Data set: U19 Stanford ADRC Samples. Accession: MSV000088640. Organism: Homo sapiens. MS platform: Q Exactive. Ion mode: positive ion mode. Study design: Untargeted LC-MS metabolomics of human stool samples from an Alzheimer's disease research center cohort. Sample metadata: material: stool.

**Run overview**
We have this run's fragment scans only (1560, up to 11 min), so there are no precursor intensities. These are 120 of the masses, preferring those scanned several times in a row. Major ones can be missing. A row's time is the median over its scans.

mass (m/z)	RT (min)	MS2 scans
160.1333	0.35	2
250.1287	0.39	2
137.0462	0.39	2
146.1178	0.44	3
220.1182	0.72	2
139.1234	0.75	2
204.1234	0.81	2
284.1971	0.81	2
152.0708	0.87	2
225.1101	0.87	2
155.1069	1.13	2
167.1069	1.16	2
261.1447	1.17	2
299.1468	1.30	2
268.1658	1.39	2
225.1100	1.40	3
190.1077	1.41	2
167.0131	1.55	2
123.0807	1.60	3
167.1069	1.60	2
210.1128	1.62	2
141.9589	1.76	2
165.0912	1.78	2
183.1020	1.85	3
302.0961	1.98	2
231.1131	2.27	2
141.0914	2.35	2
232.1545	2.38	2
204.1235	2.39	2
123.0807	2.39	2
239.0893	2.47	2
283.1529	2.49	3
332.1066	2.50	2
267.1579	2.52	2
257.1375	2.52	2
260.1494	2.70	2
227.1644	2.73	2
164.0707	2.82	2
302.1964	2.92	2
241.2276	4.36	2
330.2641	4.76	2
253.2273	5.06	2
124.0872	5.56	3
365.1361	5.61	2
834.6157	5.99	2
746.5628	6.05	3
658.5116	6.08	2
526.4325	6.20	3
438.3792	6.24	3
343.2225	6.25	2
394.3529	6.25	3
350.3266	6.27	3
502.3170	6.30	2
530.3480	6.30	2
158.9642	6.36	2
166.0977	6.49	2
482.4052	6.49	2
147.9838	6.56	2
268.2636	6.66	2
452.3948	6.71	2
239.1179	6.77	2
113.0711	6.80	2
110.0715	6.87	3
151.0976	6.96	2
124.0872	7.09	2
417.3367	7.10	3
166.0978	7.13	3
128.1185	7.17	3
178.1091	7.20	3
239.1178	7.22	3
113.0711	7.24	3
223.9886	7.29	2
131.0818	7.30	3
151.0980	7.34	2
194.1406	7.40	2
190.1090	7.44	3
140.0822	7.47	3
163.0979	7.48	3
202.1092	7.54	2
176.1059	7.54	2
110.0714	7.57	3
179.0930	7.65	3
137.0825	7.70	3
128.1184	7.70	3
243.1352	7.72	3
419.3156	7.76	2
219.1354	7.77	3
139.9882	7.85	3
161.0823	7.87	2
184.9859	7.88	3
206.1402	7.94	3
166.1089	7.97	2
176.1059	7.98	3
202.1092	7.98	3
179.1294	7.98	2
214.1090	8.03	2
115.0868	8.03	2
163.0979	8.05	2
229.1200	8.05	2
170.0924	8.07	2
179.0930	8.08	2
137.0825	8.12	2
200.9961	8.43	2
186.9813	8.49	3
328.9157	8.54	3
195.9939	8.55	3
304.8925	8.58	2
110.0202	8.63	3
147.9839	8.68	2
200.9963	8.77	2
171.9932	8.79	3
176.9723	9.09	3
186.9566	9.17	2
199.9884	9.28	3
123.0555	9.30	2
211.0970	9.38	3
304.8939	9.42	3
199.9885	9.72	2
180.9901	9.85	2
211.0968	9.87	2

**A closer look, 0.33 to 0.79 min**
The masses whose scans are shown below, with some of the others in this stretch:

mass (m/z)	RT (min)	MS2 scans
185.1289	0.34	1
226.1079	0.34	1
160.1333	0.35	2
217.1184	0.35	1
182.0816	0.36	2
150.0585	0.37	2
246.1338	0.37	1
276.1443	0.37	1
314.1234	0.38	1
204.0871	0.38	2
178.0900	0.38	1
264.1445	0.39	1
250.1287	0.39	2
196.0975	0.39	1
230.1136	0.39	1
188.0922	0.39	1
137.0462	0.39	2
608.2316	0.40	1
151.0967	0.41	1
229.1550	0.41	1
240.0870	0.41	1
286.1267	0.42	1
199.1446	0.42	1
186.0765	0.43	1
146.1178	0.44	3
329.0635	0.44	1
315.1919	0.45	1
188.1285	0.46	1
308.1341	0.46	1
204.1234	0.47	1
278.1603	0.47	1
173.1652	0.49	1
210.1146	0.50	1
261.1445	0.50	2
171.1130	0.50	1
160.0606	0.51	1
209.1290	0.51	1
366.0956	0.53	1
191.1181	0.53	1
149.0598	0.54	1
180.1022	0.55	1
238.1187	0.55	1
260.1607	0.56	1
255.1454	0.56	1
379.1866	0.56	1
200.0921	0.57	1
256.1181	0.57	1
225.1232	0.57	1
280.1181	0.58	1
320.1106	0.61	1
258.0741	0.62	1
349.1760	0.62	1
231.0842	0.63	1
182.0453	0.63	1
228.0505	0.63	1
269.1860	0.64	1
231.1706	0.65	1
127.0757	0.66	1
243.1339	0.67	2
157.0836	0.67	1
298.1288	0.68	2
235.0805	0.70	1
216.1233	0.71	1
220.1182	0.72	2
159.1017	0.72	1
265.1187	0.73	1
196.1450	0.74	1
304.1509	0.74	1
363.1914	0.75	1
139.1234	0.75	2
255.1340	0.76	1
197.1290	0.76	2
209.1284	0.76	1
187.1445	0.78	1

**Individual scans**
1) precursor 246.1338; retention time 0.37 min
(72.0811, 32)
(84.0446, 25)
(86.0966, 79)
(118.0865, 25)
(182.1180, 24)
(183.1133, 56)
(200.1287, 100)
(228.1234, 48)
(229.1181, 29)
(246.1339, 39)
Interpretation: The ion is C11H20NO5+. Estimated probability 0.95. Likely class: Carboxylic acids and derivatives.
Peak formulas, by exact mass: 72.0811 = C4H10N+; 84.0446 = C4H6NO+; 86.0966 = C5H12N+; 118.0865 = C5H12NO2+; 182.1180 = C10H16NO2+ loss of CH2O2 + H2O; 200.1287 = C10H18NO3+ loss of CH2O2; 228.1234 = C11H18NO4+ loss of H2O; 246.1339 = C11H20NO5+ precursor

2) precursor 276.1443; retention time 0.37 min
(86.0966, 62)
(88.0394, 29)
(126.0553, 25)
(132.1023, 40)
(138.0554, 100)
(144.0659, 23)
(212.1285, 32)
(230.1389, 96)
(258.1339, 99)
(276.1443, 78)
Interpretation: The ion is C12H22NO6+. Estimated probability 1.00. Likely class: Carboxylic acids and derivatives.
Ranked candidates for C12H23NO7 [M+H-H2O]+: CC(C)CC(NC(C=O)C(O)C(O)C(O)CO)C(=O)O, p=0.25; CC(C)CC(NCC(=O)C(O)C(O)C(O)CO)C(=O)O, p=0.06; other, p=0.69
Peak formulas, by exact mass: 86.0966 = C5H12N+; 88.0394 = C3H6NO2+; 126.0553 = C6H8NO2+; 132.1023 = C6H14NO2+; 138.0554 = C7H8NO2+; 144.0659 = C6H10NO3+; 212.1285 = C11H18NO3+ loss of CH2O2 + H2O; 230.1389 = C11H20NO4+ loss of CH2O2; 258.1339 = C12H20NO5+ loss of H2O; 276.1443 = C12H22NO6+ precursor

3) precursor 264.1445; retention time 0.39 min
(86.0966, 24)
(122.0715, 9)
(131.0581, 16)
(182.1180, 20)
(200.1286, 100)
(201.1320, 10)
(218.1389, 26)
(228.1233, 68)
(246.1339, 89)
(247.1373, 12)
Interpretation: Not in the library, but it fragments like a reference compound (CC(C)CC(NC(C=O)C(O)C(O)C(O)CO)C(=O)O) offset by -30.0106 = -CH2O. (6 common, 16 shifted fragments) Formula C11H21NO6, [M+H]+. The scaffold is a hypothesis.
Peak formulas, by exact mass: 86.0966 = C5H12N+; 182.1180 = C10H16NO2+; 200.1286 = C10H18NO3+ loss of CH2O2 + H2O; 218.1389 = C10H20NO4+ loss of CH2O2; 228.1233 = C11H18NO4+ loss of 2 H2O; 246.1339 = C11H20NO5+ loss of H2O

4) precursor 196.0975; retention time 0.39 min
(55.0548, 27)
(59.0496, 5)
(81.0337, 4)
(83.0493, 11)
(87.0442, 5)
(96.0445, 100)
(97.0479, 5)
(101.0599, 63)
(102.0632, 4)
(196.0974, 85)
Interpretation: The ion is C10H14NO3+. Estimated probability 0.99.
Peak formulas, by exact mass: 55.0548 = C4H7+; 59.0496 = C3H7O+; 81.0337 = C5H5O+; 83.0493 = C5H7O+; 87.0442 = C4H7O2+; 96.0445 = C5H6NO+; 101.0599 = C5H9O2+ loss of C5H5NO; 196.0974 = C10H14NO3+ precursor

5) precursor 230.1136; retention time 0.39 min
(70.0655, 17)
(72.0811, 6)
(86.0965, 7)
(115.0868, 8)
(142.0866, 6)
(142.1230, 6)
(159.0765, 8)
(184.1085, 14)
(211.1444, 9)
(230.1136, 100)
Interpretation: Ion C9H16N3O4+, likely [M+H]+ of C9H15N3O4; structure open. Estimated probability 0.72.
Peak formulas, by exact mass: 70.0655 = C4H8N+; 72.0811 = C4H10N+; 86.0965 = C5H12N+; 115.0868 = C5H11N2O+; 142.0866 = C7H12NO2+ loss of C2H4N2O2; 142.1230 = C8H16NO+ loss of CN2O3; 159.0765 = C6H11N2O3+ loss of C3H5NO; 184.1085 = C8H14N3O2+ loss of CH2O2; 230.1136 = C9H16N3O4+ precursor

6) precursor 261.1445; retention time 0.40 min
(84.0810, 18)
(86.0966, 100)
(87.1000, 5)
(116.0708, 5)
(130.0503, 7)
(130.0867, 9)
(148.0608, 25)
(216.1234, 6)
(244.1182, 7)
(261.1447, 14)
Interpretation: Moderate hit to Leu-Glu, CC(C)CC(N)C(=O)NC(CCC(=O)O)C(=O)O; C11H20N2O5 as [M+H]+. The formula is firmer than the structure.
Peak formulas, by exact mass: 84.0810 = C5H10N+; 86.0966 = C5H12N+; 116.0708 = C5H10NO2+; 130.0503 = C5H8NO3+; 130.0867 = C6H12NO2+; 148.0608 = C5H10NO4+; 261.1447 = C11H21N2O5+ precursor

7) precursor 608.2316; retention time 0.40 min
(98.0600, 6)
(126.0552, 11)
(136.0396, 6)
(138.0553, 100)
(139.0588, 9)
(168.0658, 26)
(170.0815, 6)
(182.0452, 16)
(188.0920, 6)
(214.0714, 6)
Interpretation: The ion is C24H38N3O15+. Estimated probability 0.97. Likely class: Organooxygen compounds.
Peak formulas, by exact mass: 98.0600 = C5H8NO+; 126.0552 = C6H8NO2+; 136.0396 = C7H6NO2+; 138.0553 = C7H8NO2+; 168.0658 = C8H10NO3+; 170.0815 = C8H12NO3+; 182.0452 = C8H8NO4+; 188.0920 = C8H14NO4+; 214.0714 = C9H12NO5+

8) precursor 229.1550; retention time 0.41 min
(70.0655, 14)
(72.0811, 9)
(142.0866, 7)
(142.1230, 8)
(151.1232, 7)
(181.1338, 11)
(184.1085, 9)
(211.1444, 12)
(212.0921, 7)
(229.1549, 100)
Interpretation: The ion is C11H21N2O3+. Estimated probability 0.90.
Peak formulas, by exact mass: 70.0655 = C4H8N+; 72.0811 = C4H10N+; 142.0866 = C7H12NO2+ loss of C4H9NO; 142.1230 = C8H16NO+ loss of C3H5NO2; 151.1232 = C9H15N2+ loss of C2H6O3; 181.1338 = C10H17N2O+ loss of CH4O2; 211.1444 = C11H19N2O2+ loss of H2O; 229.1549 = C11H21N2O3+ precursor

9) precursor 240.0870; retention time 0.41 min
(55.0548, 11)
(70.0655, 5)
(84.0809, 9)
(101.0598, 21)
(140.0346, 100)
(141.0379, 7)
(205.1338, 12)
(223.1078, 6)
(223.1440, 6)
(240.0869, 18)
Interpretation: Ion C11H14NO5+, likely [M+H]+ of C11H13NO5; structure open. Estimated probability 0.94.
Peak formulas, by exact mass: 55.0548 = C4H7+; 70.0655 = C4H8N+; 84.0809 = C5H10N+; 101.0598 = C5H9O2+; 140.0346 = C6H6NO3+; 240.0869 = C11H14NO5+ precursor

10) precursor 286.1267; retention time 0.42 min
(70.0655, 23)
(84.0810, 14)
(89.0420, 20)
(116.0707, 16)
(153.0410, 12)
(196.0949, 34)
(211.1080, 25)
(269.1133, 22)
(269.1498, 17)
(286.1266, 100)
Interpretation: Elutes with scan 3, and the two masses fit one molecule, C11H21NO6, as [M+H]+ there and [M+Na]+ here. The ion is then C11H21NNaO6+.
Peak formulas, by exact mass: 70.0655 = C4H8N+; 84.0810 = C5H10N+; 116.0707 = C5H10NO2+; 196.0949 = C8H15NNaO3+ loss of C3H6O3; 286.1266 = C11H21NNaO6+ precursor

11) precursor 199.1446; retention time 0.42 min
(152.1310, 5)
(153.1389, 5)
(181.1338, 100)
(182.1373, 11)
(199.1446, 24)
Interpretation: Ion formula probably C10H19N2O2+. Estimated probability 0.85.
Peak formulas, by exact mass: 153.1389 = C9H17N2+ loss of CH2O2; 181.1338 = C10H17N2O+ loss of H2O; 199.1446 = C10H19N2O2+ precursor

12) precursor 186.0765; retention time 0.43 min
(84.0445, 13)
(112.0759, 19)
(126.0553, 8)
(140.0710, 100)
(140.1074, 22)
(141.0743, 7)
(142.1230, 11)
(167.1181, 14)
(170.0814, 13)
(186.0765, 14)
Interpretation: The ion is C8H12NO4+. Estimated probability 1.00.
Ranked candidates for C8H11NO4 [M+H]+: 1-(2-oxopropanoyl)pyrrolidine-2-carboxylic acid, CC(=O)C(=O)N1CCCC1C(=O)O, p=0.23; other, p=0.77
Peak formulas, by exact mass: 84.0445 = C4H6NO+; 112.0759 = C6H10NO+ loss of C2H2O3; 126.0553 = C6H8NO2+ loss of C2H4O2; 140.0710 = C7H10NO2+ loss of CH2O2; 186.0765 = C8H12NO4+ precursor

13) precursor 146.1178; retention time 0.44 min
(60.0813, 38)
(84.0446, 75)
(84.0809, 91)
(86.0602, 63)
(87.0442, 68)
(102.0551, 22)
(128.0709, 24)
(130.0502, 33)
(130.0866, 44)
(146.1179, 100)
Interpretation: The ion is C7H16NO2+. Estimated probability 0.99.
Peak formulas, by exact mass: 60.0813 = C3H10N+ loss of C4H6O2; 84.0446 = C4H6NO+; 84.0809 = C5H10N+ loss of C2H6O2; 86.0602 = C4H8NO+ loss of C3H8O; 87.0442 = C4H7O2+ loss of C3H9N; 102.0551 = C4H8NO2+ loss of C3H8; 130.0866 = C6H12NO2+ loss of CH4; 146.1179 = C7H16NO2+ precursor

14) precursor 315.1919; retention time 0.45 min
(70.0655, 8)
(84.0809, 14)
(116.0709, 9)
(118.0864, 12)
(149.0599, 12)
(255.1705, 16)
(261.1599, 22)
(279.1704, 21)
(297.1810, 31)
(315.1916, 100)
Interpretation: Ion formula probably C15H27N2O5+. Estimated probability 0.63.
Peak formulas, by exact mass: 70.0655 = C4H8N+; 84.0809 = C5H10N+; 116.0709 = C5H10NO2+; 118.0864 = C5H12NO2+; 149.0599 = C9H9O2+; 255.1705 = C13H23N2O3+ loss of C2H4O2; 261.1599 = C15H21N2O2+ loss of 3 H2O; 279.1704 = C15H23N2O3+ loss of 2 H2O; 297.1810 = C15H25N2O4+ loss of H2O; 315.1916 = C15H27N2O5+ precursor

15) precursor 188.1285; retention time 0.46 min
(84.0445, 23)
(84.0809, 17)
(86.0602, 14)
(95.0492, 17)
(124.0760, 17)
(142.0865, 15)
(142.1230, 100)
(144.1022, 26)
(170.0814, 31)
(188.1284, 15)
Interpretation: Ion C9H18NO3+, likely [M+H]+ of C9H17NO3; structure open. Estimated probability 0.93.
Peak formulas, by exact mass: 84.0445 = C4H6NO+; 84.0809 = C5H10N+; 86.0602 = C4H8NO+; 95.0492 = C6H7O+; 124.0760 = C7H10NO+; 142.0865 = C7H12NO2+ loss of C2H6O; 142.1230 = C8H16NO+ loss of CH2O2; 144.1022 = C7H14NO2+ loss of C2H4O; 188.1284 = C9H18NO3+ precursor

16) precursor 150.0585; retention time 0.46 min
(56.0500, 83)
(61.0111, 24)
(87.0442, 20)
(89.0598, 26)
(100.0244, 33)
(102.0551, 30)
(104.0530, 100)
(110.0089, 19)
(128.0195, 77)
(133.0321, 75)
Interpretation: [M+H]+ of C5H11NO2S: Methionine, CSCCC(N)C(=O)O. Estimated probability 0.90. Likely class: Carboxylic acids and derivatives.
Ranked candidates for C5H11NO2S [M+H]+: Methionine, CSCCC(N)C(=O)O, p=0.90; other, p=0.10
Peak formulas, by exact mass: 56.0500 = C3H6N+ loss of C2H6O2S; 61.0111 = C2H5S+ loss of C3H7NO2; 87.0442 = C4H7O2+ loss of CH5NS; 89.0598 = C4H9O2+ loss of CH3NS; 102.0551 = C4H8NO2+ loss of CH4S; 104.0530 = C4H10NS+ loss of CH2O2; 133.0321 = C5H9O2S+ loss of NH3

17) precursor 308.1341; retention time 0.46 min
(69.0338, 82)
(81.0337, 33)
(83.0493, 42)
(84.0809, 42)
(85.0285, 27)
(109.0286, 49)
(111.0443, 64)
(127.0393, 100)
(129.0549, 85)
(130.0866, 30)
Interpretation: The ion is C12H22NO8+. Estimated probability 0.99.
Peak formulas, by exact mass: 69.0338 = C4H5O+; 81.0337 = C5H5O+; 83.0493 = C5H7O+; 85.0285 = C4H5O2+; 109.0286 = C6H5O2+; 111.0443 = C6H7O2+; 127.0393 = C6H7O3+; 129.0549 = C6H9O3+

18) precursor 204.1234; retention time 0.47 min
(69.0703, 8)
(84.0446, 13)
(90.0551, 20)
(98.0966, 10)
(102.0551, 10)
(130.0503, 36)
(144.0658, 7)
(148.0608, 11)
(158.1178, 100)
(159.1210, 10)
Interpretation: The ion is C9H18NO4+. Estimated probability 1.00. Likely class: Carboxylic acids and derivatives.
Peak formulas, by exact mass: 69.0703 = C5H9+; 84.0446 = C4H6NO+; 90.0551 = C3H8NO2+; 98.0966 = C6H12N+; 102.0551 = C4H8NO2+; 130.0503 = C5H8NO3+ loss of C4H10O; 144.0658 = C6H10NO3+ loss of C3H8O; 148.0608 = C5H10NO4+ loss of C4H8; 158.1178 = C8H16NO2+ loss of CH2O2

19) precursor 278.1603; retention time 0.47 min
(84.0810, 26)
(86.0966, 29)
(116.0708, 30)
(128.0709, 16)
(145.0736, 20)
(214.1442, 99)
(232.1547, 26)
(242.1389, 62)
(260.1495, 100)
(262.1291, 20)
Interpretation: Ion C12H24NO6+, likely [M+H]+ of C12H23NO6; structure open. Estimated probability 0.88.
Peak formulas, by exact mass: 84.0810 = C5H10N+; 86.0966 = C5H12N+; 116.0708 = C5H10NO2+; 128.0709 = C6H10NO2+; 214.1442 = C11H20NO3+ loss of CH2O2 + H2O; 232.1547 = C11H22NO4+ loss of CH2O2; 242.1389 = C12H20NO4+ loss of 2 H2O; 260.1495 = C12H22NO5+ loss of H2O; 262.1291 = C11H20NO6+ loss of CH4

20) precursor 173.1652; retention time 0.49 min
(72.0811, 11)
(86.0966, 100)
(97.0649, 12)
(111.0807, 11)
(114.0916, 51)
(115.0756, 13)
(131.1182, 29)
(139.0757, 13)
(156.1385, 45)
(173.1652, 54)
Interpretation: Ion C9H21N2O+, likely [M+H]+ of C9H20N2O; structure open. Estimated probability 0.94. Likely class: Carboximidic acids and derivatives.
Peak formulas, by exact mass: 72.0811 = C4H10N+; 86.0966 = C5H12N+ loss of C4H9NO; 114.0916 = C6H12NO+ loss of C3H9N; 131.1182 = C6H15N2O+ loss of C3H6; 156.1385 = C9H18NO+ loss of NH3; 173.1652 = C9H21N2O+ precursor

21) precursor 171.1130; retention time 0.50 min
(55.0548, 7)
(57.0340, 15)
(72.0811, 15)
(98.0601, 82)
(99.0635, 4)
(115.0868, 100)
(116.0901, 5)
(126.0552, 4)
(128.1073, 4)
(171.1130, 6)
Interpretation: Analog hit: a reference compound | CCC(=O)NCCCCCNC(C)=O | [M+H]+ | delta -30.0470 | -C2H6. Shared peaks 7, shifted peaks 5. Likely C8H14N2O2, observed as [M+H]+. The link is tentative.
Peak formulas, by exact mass: 57.0340 = C3H5O+; 72.0811 = C4H10N+ loss of C4H5NO2; 98.0601 = C5H8NO+ loss of C3H7NO; 115.0868 = C5H11N2O+ loss of C3H4O; 128.1073 = C7H14NO+ loss of HNCO; 171.1130 = C8H15N2O2+ precursor

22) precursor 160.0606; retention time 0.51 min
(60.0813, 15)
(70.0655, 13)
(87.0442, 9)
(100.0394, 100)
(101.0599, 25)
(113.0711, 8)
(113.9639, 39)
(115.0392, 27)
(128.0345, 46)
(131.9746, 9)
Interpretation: Ion C6H10NO4+, likely [M+H]+ of C6H9NO4; structure open. Estimated probability 0.93.
Ranked candidates for C6H9NO4 [M+H]+: COC(=O)CCC(=O)C(N)=O (in silico), p=0.17; other, p=0.83
Peak formulas, by exact mass: 60.0813 = C3H10N+ loss of C3O4; 70.0655 = C4H8N+ loss of C2H2O4; 87.0442 = C4H7O2+ loss of C2H3NO2; 100.0394 = C4H6NO2+ loss of C2H4O2; 101.0599 = C5H9O2+ loss of CHNO2; 115.0392 = C5H7O3+ loss of CH3NO; 128.0345 = C5H6NO3+ loss of CH4O

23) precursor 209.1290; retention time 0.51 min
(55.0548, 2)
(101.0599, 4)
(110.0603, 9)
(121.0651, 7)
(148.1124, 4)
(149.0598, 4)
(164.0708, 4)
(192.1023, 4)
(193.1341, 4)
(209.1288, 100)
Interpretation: The ion is C11H17N2O2+. Estimated probability 0.96.
Peak formulas, by exact mass: 55.0548 = C4H7+; 101.0599 = C5H9O2+; 110.0603 = C6H8NO+ loss of C5H9NO; 121.0651 = C8H9O+ loss of C3H8N2O; 148.1124 = C10H14N+ loss of CH3NO2; 149.0598 = C9H9O2+ loss of C2H8N2; 164.0708 = C9H10NO2+ loss of C2H7N; 192.1023 = C11H14NO2+ loss of NH3; 209.1288 = C11H17N2O2+ precursor

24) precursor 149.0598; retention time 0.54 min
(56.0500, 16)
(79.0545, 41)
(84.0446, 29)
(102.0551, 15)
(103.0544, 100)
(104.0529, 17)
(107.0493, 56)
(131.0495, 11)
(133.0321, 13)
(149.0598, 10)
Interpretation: Ion C9H9O2+, likely [M+H]+ of C9H8O2; structure open. Estimated probability 0.99.
Peak formulas, by exact mass: 79.0545 = C6H7+ loss of C3H2O2; 103.0544 = C8H7+ loss of CH2O2; 107.0493 = C7H7O+ loss of C2H2O; 131.0495 = C9H7O+ loss of H2O; 149.0598 = C9H9O2+ precursor

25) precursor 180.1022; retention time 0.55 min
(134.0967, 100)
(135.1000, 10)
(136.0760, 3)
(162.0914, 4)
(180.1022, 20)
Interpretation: The ion is C10H14NO2+. Estimated probability 1.00. Likely class: Carboxylic acids and derivatives.
Peak formulas, by exact mass: 134.0967 = C9H12N+ loss of CH2O2; 162.0914 = C10H12NO+ loss of H2O; 180.1022 = C10H14NO2+ precursor

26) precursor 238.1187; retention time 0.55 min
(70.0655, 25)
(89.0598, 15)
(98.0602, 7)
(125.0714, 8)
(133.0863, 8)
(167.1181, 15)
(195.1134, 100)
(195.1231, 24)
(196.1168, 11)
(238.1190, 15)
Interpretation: The ion is C11H16N3O3+. Estimated probability 0.91.
Peak formulas, by exact mass: 70.0655 = C4H8N+; 98.0602 = C5H8NO+; 125.0714 = C6H9N2O+; 167.1181 = C9H15N2O+ loss of C2HNO2; 195.1134 = C10H15N2O2+ loss of HNCO; 238.1190 = C11H16N3O3+ precursor

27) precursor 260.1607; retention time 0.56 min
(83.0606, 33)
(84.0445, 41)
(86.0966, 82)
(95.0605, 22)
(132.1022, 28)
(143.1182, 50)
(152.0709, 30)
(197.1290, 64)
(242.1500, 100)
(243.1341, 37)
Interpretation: Ion C11H22N3O4+, likely [M+H]+ of C11H21N3O4; structure open. Estimated probability 0.94. Likely class: Carboxylic acids and derivatives.
Ranked candidates for C11H21N3O4 [M+H]+: Gln-Ile, CCC(C)C(NC(=O)C(N)CCC(N)=O)C(=O)O, p=0.10; Gln-Leu, CC(C)CC(NC(=O)C(N)CCC(N)=O)C(=O)O, p=0.06; other, p=0.84
Peak formulas, by exact mass: 83.0606 = C4H7N2+; 84.0445 = C4H6NO+; 86.0966 = C5H12N+; 95.0605 = C5H7N2+; 132.1022 = C6H14NO2+; 143.1182 = C7H15N2O+; 152.0709 = C8H10NO2+; 197.1290 = C10H17N2O2+ loss of CH5NO2; 242.1500 = C11H20N3O3+ loss of H2O; 243.1341 = C11H19N2O4+ loss of NH3

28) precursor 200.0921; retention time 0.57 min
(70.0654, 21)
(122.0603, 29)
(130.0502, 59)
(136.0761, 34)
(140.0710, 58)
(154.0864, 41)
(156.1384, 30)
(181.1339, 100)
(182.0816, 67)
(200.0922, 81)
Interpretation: The ion is C9H14NO4+. Estimated probability 0.98.
Peak formulas, by exact mass: 70.0654 = C4H8N+; 122.0603 = C7H8NO+ loss of C2H6O3; 130.0502 = C5H8NO3+ loss of C4H6O; 136.0761 = C8H10NO+ loss of CH2O2 + H2O; 140.0710 = C7H10NO2+ loss of C2H4O2; 154.0864 = C8H12NO2+ loss of CH2O2; 182.0816 = C9H12NO3+ loss of H2O; 200.0922 = C9H14NO4+ precursor

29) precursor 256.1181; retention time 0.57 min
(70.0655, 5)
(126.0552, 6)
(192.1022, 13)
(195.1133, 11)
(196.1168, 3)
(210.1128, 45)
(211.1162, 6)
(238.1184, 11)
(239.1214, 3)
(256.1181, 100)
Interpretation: Ion C12H18NO5+, likely [M+H]+ of C12H17NO5; structure open. Estimated probability 0.88. Likely class: Carboxylic acids and derivatives.
Peak formulas, by exact mass: 70.0655 = C4H8N+; 126.0552 = C6H8NO2+; 192.1022 = C11H14NO2+ loss of CH2O2 + H2O; 210.1128 = C11H16NO3+ loss of CH2O2; 256.1181 = C12H18NO5+ precursor

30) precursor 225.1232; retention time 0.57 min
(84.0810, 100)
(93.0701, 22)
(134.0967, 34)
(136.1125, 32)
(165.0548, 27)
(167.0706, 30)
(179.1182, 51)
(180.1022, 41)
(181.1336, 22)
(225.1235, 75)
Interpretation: Ion formula probably C11H17N2O3+. This scan alone may not settle the call. Estimated probability 0.81.
Peak formulas, by exact mass: 84.0810 = C5H10N+; 93.0701 = C7H9+; 134.0967 = C9H12N+ loss of C2H5NO3; 136.1125 = C9H14N+ loss of C2H3NO3; 165.0548 = C9H9O3+ loss of C2H8N2; 167.0706 = C9H11O3+ loss of C2H6N2; 179.1182 = C10H15N2O+ loss of CH2O2; 180.1022 = C10H14NO2+ loss of CH3NO; 181.1336 = C10H17N2O+ loss of CO2; 225.1235 = C11H17N2O3+ precursor

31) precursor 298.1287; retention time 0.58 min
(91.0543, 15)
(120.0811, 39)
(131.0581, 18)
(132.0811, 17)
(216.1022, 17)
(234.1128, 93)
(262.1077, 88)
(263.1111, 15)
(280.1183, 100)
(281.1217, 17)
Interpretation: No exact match. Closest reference: a known compound, O=CC(NC(Cc1ccccc1)C(=O)O)C(O)C(O)C(O)CO ([M+H]+ 328.1391), shifted by -30.0106 (-CH2O). 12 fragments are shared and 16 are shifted. That gives C14H19NO6 ([M+H]+). Treat the relationship as a lead only.
Peak formulas, by exact mass: 91.0543 = C7H7+; 120.0811 = C8H10N+; 132.0811 = C9H10N+; 216.1022 = C13H14NO2+; 234.1128 = C13H16NO3+ loss of CH2O2 + H2O; 262.1077 = C14H16NO4+ loss of 2 H2O; 280.1183 = C14H18NO5+ loss of H2O

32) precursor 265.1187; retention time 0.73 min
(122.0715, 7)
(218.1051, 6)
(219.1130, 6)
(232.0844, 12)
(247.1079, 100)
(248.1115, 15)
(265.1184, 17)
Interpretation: Ion C13H17N2O4+, likely [M+H]+ of C13H16N2O4; structure open. Estimated probability 0.77.
Ranked candidates for C13H16N2O4 [M+H]+: COc1cc2c(cc1O)NC(O)C1CCCN1C2=O, p=0.19; Cc1c(CO)c2c(n1C)C(=O)C=C(NCCO)C2=O, p=0.05; other, p=0.76
Peak formulas, by exact mass: 219.1130 = C12H15N2O2+ loss of CH2O2; 232.0844 = C12H12N2O3+•; 247.1079 = C13H15N2O3+ loss of H2O; 265.1184 = C13H17N2O4+ precursor

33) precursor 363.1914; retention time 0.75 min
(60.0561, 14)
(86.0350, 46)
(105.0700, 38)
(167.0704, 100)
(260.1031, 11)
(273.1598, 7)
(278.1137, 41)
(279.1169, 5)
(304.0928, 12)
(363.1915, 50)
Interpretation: Ion formula probably C19H27N2O5+. Estimated probability 0.57.
Peak formulas, by exact mass: 105.0700 = C8H9+; 167.0704 = C9H11O3+; 273.1598 = C16H21N2O2+ loss of C3H6O3; 363.1915 = C19H27N2O5+ precursor

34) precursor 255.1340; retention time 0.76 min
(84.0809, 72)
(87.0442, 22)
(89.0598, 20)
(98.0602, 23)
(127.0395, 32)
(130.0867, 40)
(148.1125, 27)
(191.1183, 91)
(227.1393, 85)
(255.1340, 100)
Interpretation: The ion is C12H19N2O4+. Estimated probability 0.96. Likely class: Carboxylic acids and derivatives.
Peak formulas, by exact mass: 84.0809 = C5H10N+; 87.0442 = C4H7O2+; 89.0598 = C4H9O2+; 98.0602 = C5H8NO+; 127.0395 = C6H7O3+; 130.0867 = C6H12NO2+; 148.1125 = C10H14N+; 191.1183 = C11H15N2O+ loss of CH2O2 + H2O; 227.1393 = C11H19N2O3+ loss of CO; 255.1340 = C12H19N2O4+ precursor

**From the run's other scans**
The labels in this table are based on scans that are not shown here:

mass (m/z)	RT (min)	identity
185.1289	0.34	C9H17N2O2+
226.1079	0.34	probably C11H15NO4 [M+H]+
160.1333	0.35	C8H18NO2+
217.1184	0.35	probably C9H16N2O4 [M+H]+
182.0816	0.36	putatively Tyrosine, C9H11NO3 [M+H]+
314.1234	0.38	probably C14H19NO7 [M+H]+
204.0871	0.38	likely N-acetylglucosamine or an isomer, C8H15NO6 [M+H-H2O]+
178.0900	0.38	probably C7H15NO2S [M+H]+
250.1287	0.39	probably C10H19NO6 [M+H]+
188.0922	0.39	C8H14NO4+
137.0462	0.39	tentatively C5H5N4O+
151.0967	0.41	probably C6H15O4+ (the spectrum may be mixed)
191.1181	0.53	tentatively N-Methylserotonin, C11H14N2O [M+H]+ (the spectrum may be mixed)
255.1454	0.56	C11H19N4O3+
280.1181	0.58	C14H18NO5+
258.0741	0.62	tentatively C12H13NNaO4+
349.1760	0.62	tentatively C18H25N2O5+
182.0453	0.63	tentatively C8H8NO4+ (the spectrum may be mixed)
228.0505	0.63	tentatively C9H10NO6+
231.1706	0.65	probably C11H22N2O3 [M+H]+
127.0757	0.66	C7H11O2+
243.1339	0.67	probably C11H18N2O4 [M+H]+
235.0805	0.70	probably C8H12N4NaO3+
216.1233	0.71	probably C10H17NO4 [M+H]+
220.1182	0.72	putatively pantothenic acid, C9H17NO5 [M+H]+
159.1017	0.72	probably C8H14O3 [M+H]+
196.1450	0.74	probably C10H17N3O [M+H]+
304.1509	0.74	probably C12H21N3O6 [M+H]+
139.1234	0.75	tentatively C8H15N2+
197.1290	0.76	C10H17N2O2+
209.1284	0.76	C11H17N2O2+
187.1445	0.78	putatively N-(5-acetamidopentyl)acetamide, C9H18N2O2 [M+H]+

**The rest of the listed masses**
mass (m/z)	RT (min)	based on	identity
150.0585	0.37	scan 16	Methionine, C5H11NO2S [M+H]+
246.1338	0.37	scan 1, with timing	probably [M+H-H2O]+ of the molecule that gives 264.1445 (C11H21NO6)
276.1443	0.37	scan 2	C12H22NO6+
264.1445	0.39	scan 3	probably C11H21NO6 [M+H]+
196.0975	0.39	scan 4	C10H14NO3+
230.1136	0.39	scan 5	probably C9H15N3O4 [M+H]+
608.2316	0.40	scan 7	C24H38N3O15+
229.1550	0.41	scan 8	C11H21N2O3+
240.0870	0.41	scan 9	probably C11H13NO5 [M+H]+
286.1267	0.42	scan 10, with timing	probably [M+Na]+ of the molecule that gives 264.1445 (C11H21NO6)
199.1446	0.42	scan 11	tentatively C10H19N2O2+
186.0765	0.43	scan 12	C8H12NO4+
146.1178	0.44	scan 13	C7H16NO2+
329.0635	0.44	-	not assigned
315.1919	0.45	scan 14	tentatively C15H27N2O5+
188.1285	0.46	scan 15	probably C9H17NO3 [M+H]+
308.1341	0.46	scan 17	C12H22NO8+
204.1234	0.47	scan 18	C9H18NO4+
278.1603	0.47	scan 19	probably C12H23NO6 [M+H]+
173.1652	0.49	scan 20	probably C9H20N2O [M+H]+
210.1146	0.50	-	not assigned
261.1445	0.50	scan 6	tentatively Leu-Glu or an isomer, C11H20N2O5 [M+H]+
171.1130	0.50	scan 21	probably C8H14N2O2 [M+H]+
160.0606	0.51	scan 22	probably C6H9NO4 [M+H]+
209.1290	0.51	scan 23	C11H17N2O2+
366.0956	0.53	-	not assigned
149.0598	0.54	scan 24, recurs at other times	probably C9H8O2 [M+H]+ (perhaps background, or a peak's tail)
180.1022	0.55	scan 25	C10H14NO2+
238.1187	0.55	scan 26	C11H16N3O3+
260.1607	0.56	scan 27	probably C11H21N3O4 [M+H]+
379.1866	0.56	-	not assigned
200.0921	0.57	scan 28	C9H14NO4+
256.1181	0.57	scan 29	probably C12H17NO5 [M+H]+
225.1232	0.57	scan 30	tentatively C11H17N2O3+
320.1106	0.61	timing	probably [M+Na]+ of the molecule that gives 298.1288 (C14H19NO6)
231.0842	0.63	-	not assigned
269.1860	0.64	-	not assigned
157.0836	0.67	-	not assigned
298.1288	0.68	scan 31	probably C14H19NO6 [M+H]+
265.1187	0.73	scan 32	probably C13H16N2O4 [M+H]+
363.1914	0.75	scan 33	tentatively C19H27N2O5+
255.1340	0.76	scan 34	C12H19N2O4+

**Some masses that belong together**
- At 0.39 min, 3 masses probably come from one molecule, C11H21NO6: 264.1445 [M+H]+, 286.1267 [M+Na]+ and 246.1338 [M+H-H2O]+.
- At 0.68 min, 2 masses probably come from one molecule, C14H19NO6: 298.1288 [M+H]+ and 320.1106 [M+Na]+.